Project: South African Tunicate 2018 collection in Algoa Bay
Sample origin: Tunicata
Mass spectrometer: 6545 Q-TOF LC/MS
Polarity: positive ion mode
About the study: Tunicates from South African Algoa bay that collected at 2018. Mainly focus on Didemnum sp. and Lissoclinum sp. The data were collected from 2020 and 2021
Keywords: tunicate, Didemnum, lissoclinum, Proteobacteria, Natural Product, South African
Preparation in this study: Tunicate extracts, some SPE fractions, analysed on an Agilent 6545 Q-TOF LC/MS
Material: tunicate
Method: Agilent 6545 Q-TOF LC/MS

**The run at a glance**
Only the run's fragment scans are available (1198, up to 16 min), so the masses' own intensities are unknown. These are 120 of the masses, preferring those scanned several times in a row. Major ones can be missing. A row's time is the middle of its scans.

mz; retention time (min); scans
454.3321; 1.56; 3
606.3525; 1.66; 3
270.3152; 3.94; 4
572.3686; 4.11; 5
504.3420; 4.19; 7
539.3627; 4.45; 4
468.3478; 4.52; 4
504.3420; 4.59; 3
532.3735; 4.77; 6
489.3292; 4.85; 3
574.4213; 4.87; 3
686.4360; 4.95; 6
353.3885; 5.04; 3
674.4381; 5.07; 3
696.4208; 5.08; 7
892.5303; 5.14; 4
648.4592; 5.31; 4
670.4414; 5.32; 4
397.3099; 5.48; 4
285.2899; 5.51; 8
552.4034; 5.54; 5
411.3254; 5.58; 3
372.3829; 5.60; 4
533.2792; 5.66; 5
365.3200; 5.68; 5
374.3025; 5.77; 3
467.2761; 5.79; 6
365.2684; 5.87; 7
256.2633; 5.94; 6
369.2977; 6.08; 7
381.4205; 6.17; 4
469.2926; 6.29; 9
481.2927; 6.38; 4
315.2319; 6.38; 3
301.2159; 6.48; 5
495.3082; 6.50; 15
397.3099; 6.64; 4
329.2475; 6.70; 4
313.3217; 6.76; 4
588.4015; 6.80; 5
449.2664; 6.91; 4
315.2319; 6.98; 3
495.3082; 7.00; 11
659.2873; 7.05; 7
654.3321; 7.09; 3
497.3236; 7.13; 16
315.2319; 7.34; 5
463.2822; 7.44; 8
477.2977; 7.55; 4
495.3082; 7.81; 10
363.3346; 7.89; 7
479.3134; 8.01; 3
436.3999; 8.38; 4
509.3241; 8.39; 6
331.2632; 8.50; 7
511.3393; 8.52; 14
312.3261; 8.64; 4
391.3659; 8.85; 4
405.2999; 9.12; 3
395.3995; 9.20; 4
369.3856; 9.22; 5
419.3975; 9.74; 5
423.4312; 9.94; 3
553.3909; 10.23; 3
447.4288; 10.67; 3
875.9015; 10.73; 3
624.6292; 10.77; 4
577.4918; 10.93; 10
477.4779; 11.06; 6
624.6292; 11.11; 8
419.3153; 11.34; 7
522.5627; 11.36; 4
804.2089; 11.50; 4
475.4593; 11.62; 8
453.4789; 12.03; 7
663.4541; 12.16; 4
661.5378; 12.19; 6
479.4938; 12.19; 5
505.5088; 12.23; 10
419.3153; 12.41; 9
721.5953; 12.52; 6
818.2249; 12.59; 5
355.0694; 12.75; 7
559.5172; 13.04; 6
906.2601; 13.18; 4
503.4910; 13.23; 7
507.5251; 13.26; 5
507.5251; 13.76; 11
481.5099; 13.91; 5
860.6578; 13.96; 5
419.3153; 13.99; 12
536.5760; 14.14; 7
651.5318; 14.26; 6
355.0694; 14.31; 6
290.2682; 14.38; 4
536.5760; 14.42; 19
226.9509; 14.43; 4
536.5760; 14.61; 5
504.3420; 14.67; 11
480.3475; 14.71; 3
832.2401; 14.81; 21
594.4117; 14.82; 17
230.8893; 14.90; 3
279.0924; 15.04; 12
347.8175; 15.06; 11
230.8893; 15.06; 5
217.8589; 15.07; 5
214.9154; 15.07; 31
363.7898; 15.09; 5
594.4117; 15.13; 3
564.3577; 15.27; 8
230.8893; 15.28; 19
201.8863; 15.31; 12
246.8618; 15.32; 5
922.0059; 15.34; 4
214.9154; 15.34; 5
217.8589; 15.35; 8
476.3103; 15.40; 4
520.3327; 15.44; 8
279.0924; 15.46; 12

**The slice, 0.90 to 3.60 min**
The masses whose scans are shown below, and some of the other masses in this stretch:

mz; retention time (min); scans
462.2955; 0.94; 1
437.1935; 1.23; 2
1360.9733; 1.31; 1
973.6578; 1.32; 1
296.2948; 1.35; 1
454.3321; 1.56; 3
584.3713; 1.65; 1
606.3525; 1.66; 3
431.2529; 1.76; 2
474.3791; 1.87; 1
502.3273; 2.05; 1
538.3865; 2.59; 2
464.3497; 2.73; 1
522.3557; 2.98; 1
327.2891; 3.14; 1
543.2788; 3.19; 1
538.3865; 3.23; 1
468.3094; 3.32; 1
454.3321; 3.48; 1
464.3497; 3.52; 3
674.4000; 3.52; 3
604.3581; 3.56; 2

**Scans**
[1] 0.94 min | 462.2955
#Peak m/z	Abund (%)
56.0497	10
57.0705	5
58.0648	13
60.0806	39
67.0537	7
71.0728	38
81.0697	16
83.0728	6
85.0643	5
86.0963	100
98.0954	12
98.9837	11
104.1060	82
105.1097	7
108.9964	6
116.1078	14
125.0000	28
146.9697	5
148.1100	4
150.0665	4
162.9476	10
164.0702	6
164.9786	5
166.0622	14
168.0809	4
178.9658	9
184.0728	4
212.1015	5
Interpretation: Tentatively the lipid LPC O-13:0 (C21H46NO6P, [M+Na]+). This ion alone may not settle the call.
Peak formulas, by exact mass:
- 164.0702 = C9H10NO2+
- 104.1060 = C5H14NO+
- 98.0954 = C6H12N+
- 86.0963 = C5H12N+
- 85.0643 = C5H9O+
- 81.0697 = C6H9+
- 67.0537 = C5H7+
- 60.0806 = C3H10N+
- 58.0648 = C3H8N+
- 57.0705 = C4H9+
- 56.0497 = C3H6N+

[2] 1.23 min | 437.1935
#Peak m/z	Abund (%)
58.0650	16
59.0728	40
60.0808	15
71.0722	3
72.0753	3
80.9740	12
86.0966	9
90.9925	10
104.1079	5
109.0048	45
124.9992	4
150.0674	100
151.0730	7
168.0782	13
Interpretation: Best ion formula, uncertain: C24H30NaO6+. This scan alone may not settle the call.
Peak formulas, by exact mass:
- 168.0782 = C9H12O3+•
- 150.0674 = C9H10O2+•

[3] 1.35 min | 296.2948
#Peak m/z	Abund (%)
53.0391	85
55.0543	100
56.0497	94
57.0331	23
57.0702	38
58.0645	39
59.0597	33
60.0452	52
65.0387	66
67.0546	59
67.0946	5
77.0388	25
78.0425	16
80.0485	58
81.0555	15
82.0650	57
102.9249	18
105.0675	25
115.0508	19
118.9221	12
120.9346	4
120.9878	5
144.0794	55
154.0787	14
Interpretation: Best ion formula, uncertain: C19H38NO+.
Peak formulas, by exact mass:
- 82.0650 = C5H8N+
- 80.0485 = C5H6N+
- 77.0388 = C6H5+
- 67.0546 = C5H7+
- 65.0387 = C5H5+
- 58.0645 = C3H8N+
- 57.0702 = C4H9+
- 57.0331 = C3H5O+
- 56.0497 = C3H6N+
- 55.0543 = C4H7+
- 53.0391 = C4H5+

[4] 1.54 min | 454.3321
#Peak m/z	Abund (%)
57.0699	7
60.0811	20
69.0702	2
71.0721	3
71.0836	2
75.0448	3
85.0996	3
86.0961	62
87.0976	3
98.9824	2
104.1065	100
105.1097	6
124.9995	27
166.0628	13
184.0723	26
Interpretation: Probably LPC O-14:0, C22H48NO6P, as [M+H]+.
Peak formulas, by exact mass:
- 184.0723 = C5H15NO4P+
- 166.0628 = C5H13NO3P+
- 124.9995 = C2H6O4P+
- 104.1065 = C5H14NO+
- 86.0961 = C5H12N+
- 60.0811 = C3H10N+
- 57.0699 = C4H9+

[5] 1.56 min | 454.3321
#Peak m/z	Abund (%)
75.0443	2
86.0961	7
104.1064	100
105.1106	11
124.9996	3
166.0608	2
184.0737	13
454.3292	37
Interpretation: Probably LPC O-14:0, C22H48NO6P, as [M+H]+.
Peak formulas, by exact mass:
- 454.3292 = C22H49NO6P+ precursor
- 104.1064 = C5H14NO+
- 86.0961 = C5H12N+

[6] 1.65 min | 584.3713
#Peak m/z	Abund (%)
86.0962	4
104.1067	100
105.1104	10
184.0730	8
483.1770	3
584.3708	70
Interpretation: Best ion formula, uncertain: C31H55NO7P+. Class: Glycerophospholipids.
Peak formulas, by exact mass:
- 584.3708 = C31H55NO7P+ precursor
- 184.0730 = C5H15NO4P+
- 104.1067 = C5H14NO+
- 86.0962 = C5H12N+

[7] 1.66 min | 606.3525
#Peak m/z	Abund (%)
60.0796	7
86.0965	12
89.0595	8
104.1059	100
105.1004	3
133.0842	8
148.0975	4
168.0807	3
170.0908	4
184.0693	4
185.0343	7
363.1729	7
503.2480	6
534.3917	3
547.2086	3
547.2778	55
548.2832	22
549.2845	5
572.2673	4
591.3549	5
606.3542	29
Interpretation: Tentatively the lipid LPC 23:5 (C31H54NO7P, [M+Na]+).
Peak formulas, by exact mass:
- 606.3542 = C31H54NNaO7P+ precursor
- 547.2778 = C28H45NaO7P+ loss of C3H9N
- 503.2480 = C26H41NaO6P+ loss of C5H13NO
- 104.1059 = C5H14NO+
- 86.0965 = C5H12N+
- 60.0796 = C3H10N+

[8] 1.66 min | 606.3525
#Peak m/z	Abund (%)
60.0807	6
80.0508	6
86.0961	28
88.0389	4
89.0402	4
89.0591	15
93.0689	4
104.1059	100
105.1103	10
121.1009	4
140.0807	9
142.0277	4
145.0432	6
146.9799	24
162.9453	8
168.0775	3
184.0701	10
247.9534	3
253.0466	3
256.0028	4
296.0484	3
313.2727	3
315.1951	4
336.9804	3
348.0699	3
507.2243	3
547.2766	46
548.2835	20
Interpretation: Ion C31H54NNaO7P+, likely [M+Na]+ of C31H54NO7P; structure open. Class: Glycerophospholipids.
Peak formulas, by exact mass:
- 548.2835 = C28H46NaO7P+•
- 547.2766 = C28H45NaO7P+ loss of C3H9N
- 104.1059 = C5H14NO+
- 93.0689 = C7H9+
- 88.0389 = C3H6NO2+
- 86.0961 = C5H12N+
- 60.0807 = C3H10N+

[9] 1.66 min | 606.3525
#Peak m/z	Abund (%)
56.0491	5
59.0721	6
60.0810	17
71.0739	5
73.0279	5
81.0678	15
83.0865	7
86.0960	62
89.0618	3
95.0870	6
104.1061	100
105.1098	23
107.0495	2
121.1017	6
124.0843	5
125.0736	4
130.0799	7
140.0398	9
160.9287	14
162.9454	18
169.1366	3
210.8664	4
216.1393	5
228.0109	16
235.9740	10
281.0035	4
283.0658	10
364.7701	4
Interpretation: Probably LPC 23:5 or its isomer PC O-23:5, C31H54NO7P, as [M+Na]+. This scan alone may not settle the call.
Peak formulas, by exact mass:
- 104.1061 = C5H14NO+
- 86.0960 = C5H12N+
- 73.0279 = C3H5O2+
- 60.0810 = C3H10N+
- 56.0491 = C3H6N+

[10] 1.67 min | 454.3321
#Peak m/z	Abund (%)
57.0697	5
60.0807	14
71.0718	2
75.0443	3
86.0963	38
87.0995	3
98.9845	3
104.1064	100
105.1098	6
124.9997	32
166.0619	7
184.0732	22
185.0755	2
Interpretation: Probably LPC O-14:0, C22H48NO6P, as [M+H]+.
Peak formulas, by exact mass:
- 184.0732 = C5H15NO4P+
- 166.0619 = C5H13NO3P+
- 124.9997 = C2H6O4P+
- 104.1064 = C5H14NO+
- 86.0963 = C5H12N+
- 60.0807 = C3H10N+
- 57.0697 = C4H9+

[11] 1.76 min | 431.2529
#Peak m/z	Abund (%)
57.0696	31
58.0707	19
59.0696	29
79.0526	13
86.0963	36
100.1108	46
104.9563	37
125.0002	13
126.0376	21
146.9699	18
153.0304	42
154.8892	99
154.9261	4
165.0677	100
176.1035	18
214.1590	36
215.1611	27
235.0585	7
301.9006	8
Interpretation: By mass alone: 100.1108 C6H14N+, 86.0963 C5H12N+, 57.0696 C4H9+.

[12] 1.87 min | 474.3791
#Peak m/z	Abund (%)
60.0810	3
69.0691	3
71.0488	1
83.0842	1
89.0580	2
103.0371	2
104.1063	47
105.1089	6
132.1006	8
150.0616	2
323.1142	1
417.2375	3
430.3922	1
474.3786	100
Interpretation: Best ion formula, uncertain: C26H52NO6+. This scan alone may not settle the call.
Peak formulas, by exact mass:
- 474.3786 = C26H52NO6+ precursor
- 132.1006 = C6H14NO2+
- 104.1063 = C5H14NO+
- 69.0691 = C5H9+
- 60.0810 = C3H10N+

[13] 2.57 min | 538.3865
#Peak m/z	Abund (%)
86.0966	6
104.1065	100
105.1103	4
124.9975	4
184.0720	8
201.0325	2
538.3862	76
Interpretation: Ion C27H57NO7P+, likely [M+H]+ of C27H56NO7P; structure open. Class: Glycerophospholipids.
Peak formulas, by exact mass:
- 538.3862 = C27H57NO7P+ precursor
- 184.0720 = C5H15NO4P+
- 104.1065 = C5H14NO+
- 86.0966 = C5H12N+

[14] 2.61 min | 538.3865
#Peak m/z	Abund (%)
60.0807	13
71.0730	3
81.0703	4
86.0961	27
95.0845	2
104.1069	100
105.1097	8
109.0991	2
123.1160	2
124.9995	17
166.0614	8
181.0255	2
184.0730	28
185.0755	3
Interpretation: Ion C27H57NO7P+, likely [M+H]+ of C27H56NO7P; structure open. Class: Glycerophospholipids.
Peak formulas, by exact mass:
- 184.0730 = C5H15NO4P+
- 166.0614 = C5H13NO3P+
- 124.9995 = C2H6O4P+
- 104.1069 = C5H14NO+
- 86.0961 = C5H12N+
- 60.0807 = C3H10N+

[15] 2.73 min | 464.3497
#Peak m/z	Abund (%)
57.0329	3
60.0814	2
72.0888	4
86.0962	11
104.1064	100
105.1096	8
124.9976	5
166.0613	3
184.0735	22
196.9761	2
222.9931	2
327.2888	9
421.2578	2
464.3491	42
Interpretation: Ion C24H51NO5P+, likely [M+H]+ of C24H50NO5P; structure open.
Peak formulas, by exact mass:
- 464.3491 = C24H51NO5P+ precursor
- 104.1064 = C5H14NO+
- 86.0962 = C5H12N+

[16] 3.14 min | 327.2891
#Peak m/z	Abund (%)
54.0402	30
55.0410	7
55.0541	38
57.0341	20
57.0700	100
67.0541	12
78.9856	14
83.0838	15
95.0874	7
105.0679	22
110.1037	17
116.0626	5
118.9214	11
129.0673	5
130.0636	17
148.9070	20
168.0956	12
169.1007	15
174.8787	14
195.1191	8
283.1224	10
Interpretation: Best ion formula, uncertain: C20H39O3+.

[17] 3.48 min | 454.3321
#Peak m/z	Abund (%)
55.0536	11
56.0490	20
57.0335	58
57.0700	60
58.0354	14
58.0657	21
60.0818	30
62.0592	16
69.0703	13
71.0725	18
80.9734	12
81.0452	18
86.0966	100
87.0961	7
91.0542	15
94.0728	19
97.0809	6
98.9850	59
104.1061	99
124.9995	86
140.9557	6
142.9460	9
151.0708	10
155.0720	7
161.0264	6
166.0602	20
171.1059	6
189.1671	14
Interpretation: The ion is C22H49NO6P+. Class: Glycerophospholipids.
Peak formulas, by exact mass:
- 124.9995 = C2H6O4P+
- 104.1061 = C5H14NO+
- 91.0542 = C7H7+
- 86.0966 = C5H12N+
- 80.9734 = H2O3P+
- 69.0703 = C5H9+
- 62.0592 = C2H8NO+
- 58.0657 = C3H8N+
- 57.0700 = C4H9+
- 57.0335 = C3H5O+
- 56.0490 = C3H6N+
- 55.0536 = C4H7+

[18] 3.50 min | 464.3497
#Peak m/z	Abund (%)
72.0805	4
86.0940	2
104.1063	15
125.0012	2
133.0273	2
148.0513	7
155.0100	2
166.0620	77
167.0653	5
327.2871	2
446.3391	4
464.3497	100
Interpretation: Best ion formula, uncertain: C24H51NO5P+. This ion alone may not settle the call.
Peak formulas, by exact mass:
- 464.3497 = C24H51NO5P+ precursor
- 446.3391 = C24H49NO4P+ loss of H2O
- 166.0620 = C5H13NO3P+
- 104.1063 = C5H14NO+
- 72.0805 = C4H10N+

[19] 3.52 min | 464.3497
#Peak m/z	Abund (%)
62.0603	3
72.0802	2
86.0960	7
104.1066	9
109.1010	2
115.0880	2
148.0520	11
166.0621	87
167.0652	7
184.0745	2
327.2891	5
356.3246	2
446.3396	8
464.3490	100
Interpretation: The ion is C24H51NO5P+. This ion alone may not settle the call.
Peak formulas, by exact mass:
- 464.3490 = C24H51NO5P+ precursor
- 446.3396 = C24H49NO4P+ loss of H2O
- 166.0621 = C5H13NO3P+
- 104.1066 = C5H14NO+
- 86.0960 = C5H12N+

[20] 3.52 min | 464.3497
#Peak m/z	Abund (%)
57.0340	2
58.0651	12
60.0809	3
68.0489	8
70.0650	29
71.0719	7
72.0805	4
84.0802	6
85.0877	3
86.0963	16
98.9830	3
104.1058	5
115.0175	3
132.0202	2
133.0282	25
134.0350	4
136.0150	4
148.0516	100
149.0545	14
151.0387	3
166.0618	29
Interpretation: Best ion formula, uncertain: C24H51NO5P+. This ion alone may not settle the call.
Peak formulas, by exact mass:
- 166.0618 = C5H13NO3P+
- 133.0282 = C8H5O2+
- 104.1058 = C5H14NO+
- 86.0963 = C5H12N+
- 84.0802 = C5H10N+
- 72.0805 = C4H10N+
- 70.0650 = C4H8N+
- 68.0489 = C4H6N+
- 58.0651 = C3H8N+

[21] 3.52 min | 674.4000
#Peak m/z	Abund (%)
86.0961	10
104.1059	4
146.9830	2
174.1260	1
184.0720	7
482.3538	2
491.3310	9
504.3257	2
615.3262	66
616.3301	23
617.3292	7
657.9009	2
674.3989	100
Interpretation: The ion is C32H62NNaO10P+. Class: Glycerophospholipids.
Peak formulas, by exact mass:
- 674.3989 = C32H62NNaO10P+ precursor
- 615.3262 = C29H53NaO10P+ loss of C3H9N
- 491.3310 = C27H48NaO6+ loss of C5H14NO4P
- 104.1059 = C5H14NO+
- 86.0961 = C5H12N+

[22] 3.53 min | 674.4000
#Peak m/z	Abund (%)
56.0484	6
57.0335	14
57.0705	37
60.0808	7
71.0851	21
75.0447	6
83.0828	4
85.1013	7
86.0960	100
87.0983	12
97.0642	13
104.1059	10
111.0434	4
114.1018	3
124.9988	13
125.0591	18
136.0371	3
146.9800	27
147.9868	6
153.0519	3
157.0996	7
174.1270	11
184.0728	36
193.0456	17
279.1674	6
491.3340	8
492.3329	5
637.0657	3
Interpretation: The ion is C32H62NNaO10P+. Class: Glycerophospholipids. This scan alone may not settle the call.
Peak formulas, by exact mass:
- 193.0456 = C8H10NaO4+
- 174.1270 = C12H16N+
- 157.0996 = C12H13+
- 147.9868 = C3H2NO6+
- 146.9800 = C3HNO6+•
- 125.0591 = C7H9O2+
- 104.1059 = C5H14NO+
- 97.0642 = C6H9O+
- 86.0960 = C5H12N+
- 85.1013 = C6H13+
- 71.0851 = C5H11+
- 60.0808 = C3H10N+
- 57.0705 = C4H9+
- 57.0335 = C3H5O+
- 56.0484 = C3H6N+

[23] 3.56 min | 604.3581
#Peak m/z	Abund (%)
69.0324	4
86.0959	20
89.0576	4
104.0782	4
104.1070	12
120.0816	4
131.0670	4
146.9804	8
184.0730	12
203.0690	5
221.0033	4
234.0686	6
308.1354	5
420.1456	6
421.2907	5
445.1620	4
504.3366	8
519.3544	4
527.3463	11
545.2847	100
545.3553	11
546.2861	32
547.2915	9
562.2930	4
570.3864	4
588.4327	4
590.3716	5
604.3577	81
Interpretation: Best ion formula, uncertain: C28H56NNaO9P+. Class: Glycerophospholipids.
Peak formulas, by exact mass:
- 604.3577 = C28H56NNaO9P+ precursor
- 545.3553 = C27H55NaO7P+ loss of CHNO2
- 545.2847 = C25H47NaO9P+ loss of C3H9N
- 527.3463 = C27H53NaO6P+ loss of CH3NO3
- 203.0690 = C12H11O3+
- 146.9804 = C2H5NaO4P+
- 104.1070 = C5H14NO+
- 86.0959 = C5H12N+

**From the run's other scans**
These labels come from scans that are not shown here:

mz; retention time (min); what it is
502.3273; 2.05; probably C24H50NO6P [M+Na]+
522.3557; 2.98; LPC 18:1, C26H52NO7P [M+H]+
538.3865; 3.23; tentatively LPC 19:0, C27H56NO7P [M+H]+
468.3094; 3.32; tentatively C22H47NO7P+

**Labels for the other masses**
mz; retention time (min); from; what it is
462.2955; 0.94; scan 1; tentatively LPC O-13:0, C21H46NO6P [M+Na]+
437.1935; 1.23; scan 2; tentatively C24H30NaO6+
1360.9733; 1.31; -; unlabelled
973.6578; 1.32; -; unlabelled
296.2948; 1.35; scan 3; tentatively C19H38NO+
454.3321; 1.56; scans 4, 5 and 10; likely LPC O-14:0, C22H48NO6P [M+H]+
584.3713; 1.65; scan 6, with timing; probably [M+H]+ of the molecule that gives 606.3525 (likely LPC 23:5 or its isomer PC O-23:5)
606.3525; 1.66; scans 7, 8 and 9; likely LPC 23:5 or its isomer PC O-23:5, C31H54NO7P [M+Na]+
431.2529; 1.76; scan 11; unlabelled
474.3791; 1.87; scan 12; tentatively C26H52NO6+
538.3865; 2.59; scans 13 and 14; probably C27H56NO7P [M+H]+
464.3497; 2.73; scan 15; probably C24H50NO5P [M+H]+
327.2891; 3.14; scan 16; tentatively C20H39O3+
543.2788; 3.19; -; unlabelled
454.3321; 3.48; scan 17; C22H49NO6P+
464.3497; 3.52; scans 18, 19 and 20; tentatively C24H51NO5P+
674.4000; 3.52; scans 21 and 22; C32H62NNaO10P+
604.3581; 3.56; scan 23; tentatively C28H56NNaO9P+

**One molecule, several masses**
- At 1.66 min, 2 masses probably come from one molecule, likely LPC 23:5 or its isomer PC O-23:5 (C31H54NO7P): 606.3525 [M+Na]+ and 584.3713 [M+H]+.